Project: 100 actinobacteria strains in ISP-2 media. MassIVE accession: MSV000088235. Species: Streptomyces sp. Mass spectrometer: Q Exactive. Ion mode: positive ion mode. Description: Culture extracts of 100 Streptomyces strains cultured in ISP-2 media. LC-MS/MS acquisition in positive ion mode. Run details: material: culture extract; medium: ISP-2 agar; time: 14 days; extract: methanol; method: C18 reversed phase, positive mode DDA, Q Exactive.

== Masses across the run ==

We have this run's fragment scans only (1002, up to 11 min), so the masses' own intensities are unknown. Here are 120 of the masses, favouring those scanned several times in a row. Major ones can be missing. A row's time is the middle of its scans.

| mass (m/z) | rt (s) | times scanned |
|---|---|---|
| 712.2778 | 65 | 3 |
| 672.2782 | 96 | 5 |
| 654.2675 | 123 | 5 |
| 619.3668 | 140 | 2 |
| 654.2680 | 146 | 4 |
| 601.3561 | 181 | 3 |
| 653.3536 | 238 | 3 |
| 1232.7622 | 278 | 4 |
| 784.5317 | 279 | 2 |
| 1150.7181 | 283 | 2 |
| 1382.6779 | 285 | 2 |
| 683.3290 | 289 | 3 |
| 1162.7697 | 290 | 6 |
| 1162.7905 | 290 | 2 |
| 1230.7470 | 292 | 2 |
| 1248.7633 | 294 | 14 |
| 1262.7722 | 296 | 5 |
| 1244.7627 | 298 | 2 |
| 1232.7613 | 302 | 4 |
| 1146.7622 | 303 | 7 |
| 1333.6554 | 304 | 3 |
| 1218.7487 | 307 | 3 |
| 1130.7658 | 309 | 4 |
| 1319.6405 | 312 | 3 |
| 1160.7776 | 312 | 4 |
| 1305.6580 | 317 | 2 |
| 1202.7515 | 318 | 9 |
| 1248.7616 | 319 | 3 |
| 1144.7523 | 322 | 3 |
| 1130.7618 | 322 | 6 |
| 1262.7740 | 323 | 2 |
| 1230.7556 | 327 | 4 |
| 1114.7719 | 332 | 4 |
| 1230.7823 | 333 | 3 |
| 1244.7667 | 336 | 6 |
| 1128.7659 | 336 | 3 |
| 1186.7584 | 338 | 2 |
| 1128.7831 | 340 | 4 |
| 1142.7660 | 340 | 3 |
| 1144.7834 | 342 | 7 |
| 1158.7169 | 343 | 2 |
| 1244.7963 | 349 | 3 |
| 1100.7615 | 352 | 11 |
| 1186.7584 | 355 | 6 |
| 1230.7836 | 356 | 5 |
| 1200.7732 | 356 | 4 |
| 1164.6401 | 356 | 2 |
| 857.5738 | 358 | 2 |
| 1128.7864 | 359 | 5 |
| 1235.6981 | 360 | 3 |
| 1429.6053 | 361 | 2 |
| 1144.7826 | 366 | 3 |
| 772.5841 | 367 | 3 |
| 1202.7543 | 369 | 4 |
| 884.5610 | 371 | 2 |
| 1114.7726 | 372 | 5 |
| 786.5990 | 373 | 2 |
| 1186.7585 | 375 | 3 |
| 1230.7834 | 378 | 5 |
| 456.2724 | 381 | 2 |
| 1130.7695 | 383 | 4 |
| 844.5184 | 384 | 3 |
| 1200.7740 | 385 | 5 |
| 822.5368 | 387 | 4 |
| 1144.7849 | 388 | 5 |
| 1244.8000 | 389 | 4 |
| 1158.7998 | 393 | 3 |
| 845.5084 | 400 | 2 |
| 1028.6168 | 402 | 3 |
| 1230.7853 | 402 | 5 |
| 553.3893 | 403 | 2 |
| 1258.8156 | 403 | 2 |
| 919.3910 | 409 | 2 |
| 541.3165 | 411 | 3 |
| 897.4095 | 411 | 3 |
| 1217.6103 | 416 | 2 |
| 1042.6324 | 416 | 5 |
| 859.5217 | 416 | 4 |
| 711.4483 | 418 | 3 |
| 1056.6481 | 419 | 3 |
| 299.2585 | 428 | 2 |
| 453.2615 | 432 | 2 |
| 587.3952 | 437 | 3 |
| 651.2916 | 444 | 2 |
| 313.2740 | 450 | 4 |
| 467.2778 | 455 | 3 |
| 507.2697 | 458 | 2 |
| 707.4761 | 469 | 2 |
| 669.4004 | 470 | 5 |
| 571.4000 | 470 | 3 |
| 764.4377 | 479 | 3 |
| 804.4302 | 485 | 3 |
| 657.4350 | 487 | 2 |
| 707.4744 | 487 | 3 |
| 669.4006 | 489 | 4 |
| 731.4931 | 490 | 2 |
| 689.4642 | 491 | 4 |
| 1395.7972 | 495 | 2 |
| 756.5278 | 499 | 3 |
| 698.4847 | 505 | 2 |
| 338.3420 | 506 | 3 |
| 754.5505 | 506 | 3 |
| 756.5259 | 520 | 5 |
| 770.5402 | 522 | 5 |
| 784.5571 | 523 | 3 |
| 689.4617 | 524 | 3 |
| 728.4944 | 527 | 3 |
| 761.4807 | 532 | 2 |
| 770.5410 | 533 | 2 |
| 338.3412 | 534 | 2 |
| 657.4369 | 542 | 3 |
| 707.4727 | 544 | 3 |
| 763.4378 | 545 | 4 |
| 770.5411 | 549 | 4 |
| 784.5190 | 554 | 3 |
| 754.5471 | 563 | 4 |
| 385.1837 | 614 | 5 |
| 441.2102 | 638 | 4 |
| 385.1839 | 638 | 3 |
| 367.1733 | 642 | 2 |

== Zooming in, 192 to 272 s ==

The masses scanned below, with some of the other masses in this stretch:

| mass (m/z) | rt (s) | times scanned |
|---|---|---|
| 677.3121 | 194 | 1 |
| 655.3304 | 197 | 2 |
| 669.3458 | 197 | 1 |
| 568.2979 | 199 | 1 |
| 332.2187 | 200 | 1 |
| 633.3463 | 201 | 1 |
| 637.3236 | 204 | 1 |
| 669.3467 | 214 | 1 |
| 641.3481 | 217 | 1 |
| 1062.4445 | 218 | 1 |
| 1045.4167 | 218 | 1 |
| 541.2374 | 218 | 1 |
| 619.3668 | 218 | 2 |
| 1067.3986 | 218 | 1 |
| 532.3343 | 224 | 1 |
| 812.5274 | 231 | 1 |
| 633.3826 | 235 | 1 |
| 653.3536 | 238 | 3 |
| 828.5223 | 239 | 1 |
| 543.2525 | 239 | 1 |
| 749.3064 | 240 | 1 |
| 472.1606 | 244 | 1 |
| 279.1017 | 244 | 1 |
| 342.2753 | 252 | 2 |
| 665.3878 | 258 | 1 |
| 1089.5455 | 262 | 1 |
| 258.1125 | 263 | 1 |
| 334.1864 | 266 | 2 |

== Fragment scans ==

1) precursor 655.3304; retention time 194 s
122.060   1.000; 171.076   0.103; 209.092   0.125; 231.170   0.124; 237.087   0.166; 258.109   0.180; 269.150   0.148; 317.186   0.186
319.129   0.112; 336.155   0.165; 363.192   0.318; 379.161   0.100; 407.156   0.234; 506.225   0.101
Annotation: Tentative composition C27H48N6NaO11+. This scan alone may not settle the call. (p = 0.59)

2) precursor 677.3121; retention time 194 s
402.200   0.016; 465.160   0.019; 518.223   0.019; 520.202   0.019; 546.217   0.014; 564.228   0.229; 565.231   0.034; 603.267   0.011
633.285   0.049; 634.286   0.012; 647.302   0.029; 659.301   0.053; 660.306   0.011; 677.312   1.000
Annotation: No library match. Candidate ion formulas, none certain: C30H49N2O15+, score 0.25. Neutral losses: H2O to 659.301, CH2O to 647.302.

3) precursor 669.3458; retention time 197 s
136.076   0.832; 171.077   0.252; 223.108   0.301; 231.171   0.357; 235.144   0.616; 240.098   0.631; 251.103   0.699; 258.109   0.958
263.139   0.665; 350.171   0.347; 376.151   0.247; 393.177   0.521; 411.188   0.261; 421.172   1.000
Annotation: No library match. No formula scored well. Low-mass fragments fit 171.077 C7H11N2O3+.

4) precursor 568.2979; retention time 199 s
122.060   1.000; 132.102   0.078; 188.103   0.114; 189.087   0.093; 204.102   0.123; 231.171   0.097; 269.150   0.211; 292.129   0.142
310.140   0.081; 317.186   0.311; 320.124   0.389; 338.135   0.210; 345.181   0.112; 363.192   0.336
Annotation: Ion C26H42N5O9+, likely [M+H]+ of C26H41N5O9; structure open. (p = 0.97) Likely class: Carboxylic acids and derivatives.

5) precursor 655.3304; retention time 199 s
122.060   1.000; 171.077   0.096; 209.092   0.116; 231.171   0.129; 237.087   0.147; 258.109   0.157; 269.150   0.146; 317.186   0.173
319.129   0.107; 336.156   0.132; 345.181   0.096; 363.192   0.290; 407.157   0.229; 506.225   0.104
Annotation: Tentative composition C27H48N6NaO11+. This scan alone may not settle the call. (p = 0.72)

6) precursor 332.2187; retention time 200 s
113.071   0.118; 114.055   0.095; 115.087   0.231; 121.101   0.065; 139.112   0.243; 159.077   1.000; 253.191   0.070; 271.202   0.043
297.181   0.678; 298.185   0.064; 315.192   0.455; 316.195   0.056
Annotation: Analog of 3-hydroxydecenoyl citrulline (CCCCCCCC(O)CC(=O)NC(CCCNC(N)=O)C(=O)O); mass difference -14.0157, -CH2. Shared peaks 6, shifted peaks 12. So [M+H]+ of C15H29N3O5. Most simply one CH2 fewer (demethylated form or lower homolog), position undetermined. The link is tentative.

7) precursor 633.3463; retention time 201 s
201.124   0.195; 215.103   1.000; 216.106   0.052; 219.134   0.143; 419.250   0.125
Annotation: Ion C27H49N6O11+, likely [M+H]+ of C27H48N6O11; structure open. (p = 0.97). Likely class: Fatty Acyls.
Ranked candidates for C27H48N6O11 [M+H]+: O=C(O)CCC(=O)NCCCCCN(O)C(=O)CCC(=O)NCCCCCN(O)C(=O)CCC(=O)NCCCCC[N+](=O)[O-] (in silico), p=0.14 | CC(=O)N(O)CCCNC(=O)CCC(=O)N(O)CCCCCNC(=O)CCC(=O)N(O)CCCCCNC(=O)CCC(=O)O (in silico), p=0.03 | not listed, p=0.83

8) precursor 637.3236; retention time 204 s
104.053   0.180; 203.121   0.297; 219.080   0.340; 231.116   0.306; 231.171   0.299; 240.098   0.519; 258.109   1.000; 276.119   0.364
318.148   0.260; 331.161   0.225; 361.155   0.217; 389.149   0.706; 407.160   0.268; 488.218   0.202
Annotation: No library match. No formula scored well.

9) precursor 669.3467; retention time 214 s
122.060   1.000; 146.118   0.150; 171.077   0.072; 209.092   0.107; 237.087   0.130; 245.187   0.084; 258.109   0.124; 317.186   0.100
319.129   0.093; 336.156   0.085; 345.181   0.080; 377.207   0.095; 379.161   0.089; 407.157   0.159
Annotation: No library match. No formula scored well. Low-mass fragments fit 171.077 C7H11N2O3+, 146.118 C7H16NO2+, 122.060 C7H8NO+.

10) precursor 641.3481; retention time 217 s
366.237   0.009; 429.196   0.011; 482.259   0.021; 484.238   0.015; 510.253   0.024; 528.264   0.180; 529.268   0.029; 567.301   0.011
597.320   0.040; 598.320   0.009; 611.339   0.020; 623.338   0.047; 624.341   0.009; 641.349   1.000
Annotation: Assigned ions: 623.338 C27H48N6NaO9+, 597.320 C25H46N6NaO9+, 510.253 C21H37N5NaO8+, 482.259 C20H37N5NaO7+. Tentative composition C27H50N6NaO10+. (p = 0.51)

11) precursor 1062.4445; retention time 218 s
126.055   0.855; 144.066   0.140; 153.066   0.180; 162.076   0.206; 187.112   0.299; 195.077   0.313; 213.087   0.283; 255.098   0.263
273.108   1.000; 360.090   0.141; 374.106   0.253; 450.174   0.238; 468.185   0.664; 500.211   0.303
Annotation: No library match. No formula scored well. Low-mass fragments fit 144.066 C6H10NO3+, 126.055 C6H8NO2+.

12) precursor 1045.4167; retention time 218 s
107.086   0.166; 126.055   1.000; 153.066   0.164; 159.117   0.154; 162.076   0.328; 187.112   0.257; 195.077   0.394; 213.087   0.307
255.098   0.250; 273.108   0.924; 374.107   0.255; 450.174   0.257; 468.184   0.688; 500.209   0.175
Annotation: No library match. No formula scored well. Low-mass fragments fit 159.117 C12H15+, 153.066 C7H9N2O2+, 126.055 C6H8NO2+, 107.086 C8H11+.

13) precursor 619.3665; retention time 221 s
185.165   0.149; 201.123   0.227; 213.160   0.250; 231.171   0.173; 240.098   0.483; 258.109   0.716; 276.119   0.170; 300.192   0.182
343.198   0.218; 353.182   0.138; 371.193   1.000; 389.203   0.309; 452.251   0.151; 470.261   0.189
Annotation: Fragment formulas: 389.203 C16H29N4O7+, 258.109 C10H16N3O5+, 240.098 C10H14N3O4+. Ion C27H51N6O10+, likely [M+H]+ of C27H50N6O10; structure open. (p = 0.99)

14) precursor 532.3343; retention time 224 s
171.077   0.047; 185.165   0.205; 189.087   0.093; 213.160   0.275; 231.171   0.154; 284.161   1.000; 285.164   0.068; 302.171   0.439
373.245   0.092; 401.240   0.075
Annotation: Assigned product ions: 302.171 C13H24N3O5+, 284.161 C13H22N3O4+. Ion C24H46N5O8+, likely [M+H]+ of C24H45N5O8; structure open. (p = 1.00) Likely class: Carboxylic acids and derivatives.

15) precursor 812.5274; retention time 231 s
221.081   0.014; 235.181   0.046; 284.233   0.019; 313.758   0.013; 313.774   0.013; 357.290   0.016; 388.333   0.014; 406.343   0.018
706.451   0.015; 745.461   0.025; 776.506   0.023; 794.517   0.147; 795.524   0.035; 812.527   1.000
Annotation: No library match. No formula scored well. Neutral losses: H2O to 794.517, 2 H2O to 776.506.

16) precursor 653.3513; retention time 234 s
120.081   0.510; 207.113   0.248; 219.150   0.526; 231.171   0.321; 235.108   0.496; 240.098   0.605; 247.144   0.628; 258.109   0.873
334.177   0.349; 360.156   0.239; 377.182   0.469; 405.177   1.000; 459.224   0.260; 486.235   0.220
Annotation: Fragments: 258.109 C10H16N3O5+, 247.144 C14H19N2O2+. Ion C30H49N6O10+, likely [M+H]+ of C30H48N6O10; structure open. (p = 0.99) Likely class: Carboxylic acids and derivatives.

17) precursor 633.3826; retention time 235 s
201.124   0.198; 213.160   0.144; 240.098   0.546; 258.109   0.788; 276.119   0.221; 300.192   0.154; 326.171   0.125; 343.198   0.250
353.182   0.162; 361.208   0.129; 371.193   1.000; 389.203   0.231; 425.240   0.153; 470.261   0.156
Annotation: Tentative composition C28H53N6O10+. This scan alone may not settle the call. (p = 0.82)

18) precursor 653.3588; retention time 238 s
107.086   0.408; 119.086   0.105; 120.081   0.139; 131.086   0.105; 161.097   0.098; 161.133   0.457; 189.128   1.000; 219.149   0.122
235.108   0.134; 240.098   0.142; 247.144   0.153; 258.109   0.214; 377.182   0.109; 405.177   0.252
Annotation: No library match. No formula scored well. Low-mass fragments fit 161.133 C12H17+, 131.086 C10H11+, 120.081 C8H10N+, 119.086 C9H11+, 107.086 C8H11+.

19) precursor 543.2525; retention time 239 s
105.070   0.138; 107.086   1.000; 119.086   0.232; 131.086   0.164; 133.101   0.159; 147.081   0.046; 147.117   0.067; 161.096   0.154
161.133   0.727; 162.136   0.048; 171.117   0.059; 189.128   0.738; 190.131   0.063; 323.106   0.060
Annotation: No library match. Candidate ion formulas, none certain: C29H39N2O6S+, score 0.15. Low-mass fragments fit 161.133 C12H17+, 133.101 C10H13+, 131.086 C10H11+, 119.086 C9H11+, 107.086 C8H11+.

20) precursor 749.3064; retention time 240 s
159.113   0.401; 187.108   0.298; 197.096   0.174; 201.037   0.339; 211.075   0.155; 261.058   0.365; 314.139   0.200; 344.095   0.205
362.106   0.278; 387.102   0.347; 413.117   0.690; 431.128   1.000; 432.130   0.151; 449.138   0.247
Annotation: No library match. No formula scored well. Low-mass fragments fit 159.113 C7H15N2O2+.

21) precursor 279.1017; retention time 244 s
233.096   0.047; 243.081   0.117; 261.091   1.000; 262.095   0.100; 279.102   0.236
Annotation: Fragments: 261.091 C18H13O2+, 243.081 C18H11O+, 233.096 C17H13O+. The ion is C18H15O3+. (p = 1.00)

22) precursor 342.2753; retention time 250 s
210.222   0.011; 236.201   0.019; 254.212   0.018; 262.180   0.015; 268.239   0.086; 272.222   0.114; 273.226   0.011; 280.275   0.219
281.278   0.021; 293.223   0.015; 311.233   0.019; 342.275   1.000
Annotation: Assigned product ions: 280.275 C17H34N3+, 272.222 C15H30NO3+. Ion C18H36N3O3+, likely [M+H]+ of C18H35N3O3; structure open. (p = 0.86)

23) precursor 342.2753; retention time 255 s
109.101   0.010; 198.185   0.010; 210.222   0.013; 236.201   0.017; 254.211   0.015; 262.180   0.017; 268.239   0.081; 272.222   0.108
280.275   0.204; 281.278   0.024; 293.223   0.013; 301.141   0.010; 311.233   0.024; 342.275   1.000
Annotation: Peaks explained: 311.233 C17H31N2O3+, 280.275 C17H34N3+, 272.222 C15H30NO3+, 268.239 C15H30N3O+, 254.211 C15H28NO2+, 236.201 C15H26NO+. Ion C18H36N3O3+, likely [M+H]+ of C18H35N3O3; structure open. (p = 0.86)

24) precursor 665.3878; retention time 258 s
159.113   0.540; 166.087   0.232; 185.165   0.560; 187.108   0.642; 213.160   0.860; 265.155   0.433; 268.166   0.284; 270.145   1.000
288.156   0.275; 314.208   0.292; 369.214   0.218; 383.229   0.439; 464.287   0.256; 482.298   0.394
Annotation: Assigned ions: 270.145 C12H20N3O4+, 213.160 C11H21N2O2+. Ion C32H53N6O9+, likely [M+H]+ of C32H52N6O9; structure open. (p = 1.00)

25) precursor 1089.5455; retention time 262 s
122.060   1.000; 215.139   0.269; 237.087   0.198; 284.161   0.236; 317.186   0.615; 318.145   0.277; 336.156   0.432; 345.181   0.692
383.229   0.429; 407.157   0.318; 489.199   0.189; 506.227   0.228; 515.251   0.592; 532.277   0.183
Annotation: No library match. No formula scored well.

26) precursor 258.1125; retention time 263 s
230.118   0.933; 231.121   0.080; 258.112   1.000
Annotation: Ion C15H16NO3+, likely [M+H]+ of C15H15NO3; structure open. (p = 0.83).
Ranked candidates for C15H15NO3 [M+H]+: 3-(3-formyl-2,5-dimethylpyrrol-1-yl)-4-methylbenzoic acid, Cc1ccc(C(=O)O)cc1-n1c(C)cc(C=O)c1C, p=0.37 | not listed, p=0.63

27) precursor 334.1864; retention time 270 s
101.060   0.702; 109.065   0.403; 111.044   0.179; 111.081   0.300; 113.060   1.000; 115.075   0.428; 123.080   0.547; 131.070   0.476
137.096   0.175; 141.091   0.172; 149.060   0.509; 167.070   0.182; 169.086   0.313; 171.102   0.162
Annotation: Peaks explained: 113.060 C6H9O2+, 101.060 C5H9O2+. Ion C15H28NO7+, likely [M+NH4]+ of C15H24O7; structure open. (p = 0.87)

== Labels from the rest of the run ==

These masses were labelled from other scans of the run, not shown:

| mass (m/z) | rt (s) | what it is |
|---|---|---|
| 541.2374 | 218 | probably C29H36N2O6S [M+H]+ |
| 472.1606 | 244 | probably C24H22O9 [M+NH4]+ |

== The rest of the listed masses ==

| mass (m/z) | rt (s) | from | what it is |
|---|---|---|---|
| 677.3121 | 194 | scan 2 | unassigned |
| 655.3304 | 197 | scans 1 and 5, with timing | probably [M+Na]+ of the molecule that gives 633.3463 (C27H48N6O11) |
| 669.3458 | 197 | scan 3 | unassigned |
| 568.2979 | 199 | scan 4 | probably C26H41N5O9 [M+H]+ |
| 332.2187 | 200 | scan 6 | probably C15H29N3O5 [M+H]+ |
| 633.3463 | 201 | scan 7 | probably C27H48N6O11 [M+H]+ |
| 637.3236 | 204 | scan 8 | unassigned |
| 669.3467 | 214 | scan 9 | unassigned |
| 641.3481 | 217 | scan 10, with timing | probably [M+Na]+ of the molecule that gives 619.3668 (C27H50N6O10) |
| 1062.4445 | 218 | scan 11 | unassigned |
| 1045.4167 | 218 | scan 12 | unassigned |
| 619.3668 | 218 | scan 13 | probably C27H50N6O10 [M+H]+ |
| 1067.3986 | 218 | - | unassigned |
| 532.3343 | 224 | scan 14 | probably C24H45N5O8 [M+H]+ |
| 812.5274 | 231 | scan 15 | unassigned |
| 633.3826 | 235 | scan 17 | tentatively C28H53N6O10+ |
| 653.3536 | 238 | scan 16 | probably C30H48N6O10 [M+H]+ |
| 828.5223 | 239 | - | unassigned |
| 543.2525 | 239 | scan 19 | unassigned |
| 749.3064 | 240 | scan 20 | unassigned |
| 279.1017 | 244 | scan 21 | C18H15O3+ |
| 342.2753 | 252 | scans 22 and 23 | probably C18H35N3O3 [M+H]+ |
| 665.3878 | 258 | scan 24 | probably C32H52N6O9 [M+H]+ |
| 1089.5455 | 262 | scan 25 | unassigned |
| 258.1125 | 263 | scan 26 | probably C15H15NO3 [M+H]+ |
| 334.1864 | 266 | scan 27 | probably C15H24O7 [M+NH4]+ |

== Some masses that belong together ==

- At 201 s, 2 masses probably come from one molecule, C27H48N6O11: 633.3463 [M+H]+ and 655.3304 [M+Na]+.
- At 218 s, 2 masses probably come from one molecule, C27H50N6O10: 619.3668 [M+H]+ and 641.3481 [M+Na]+.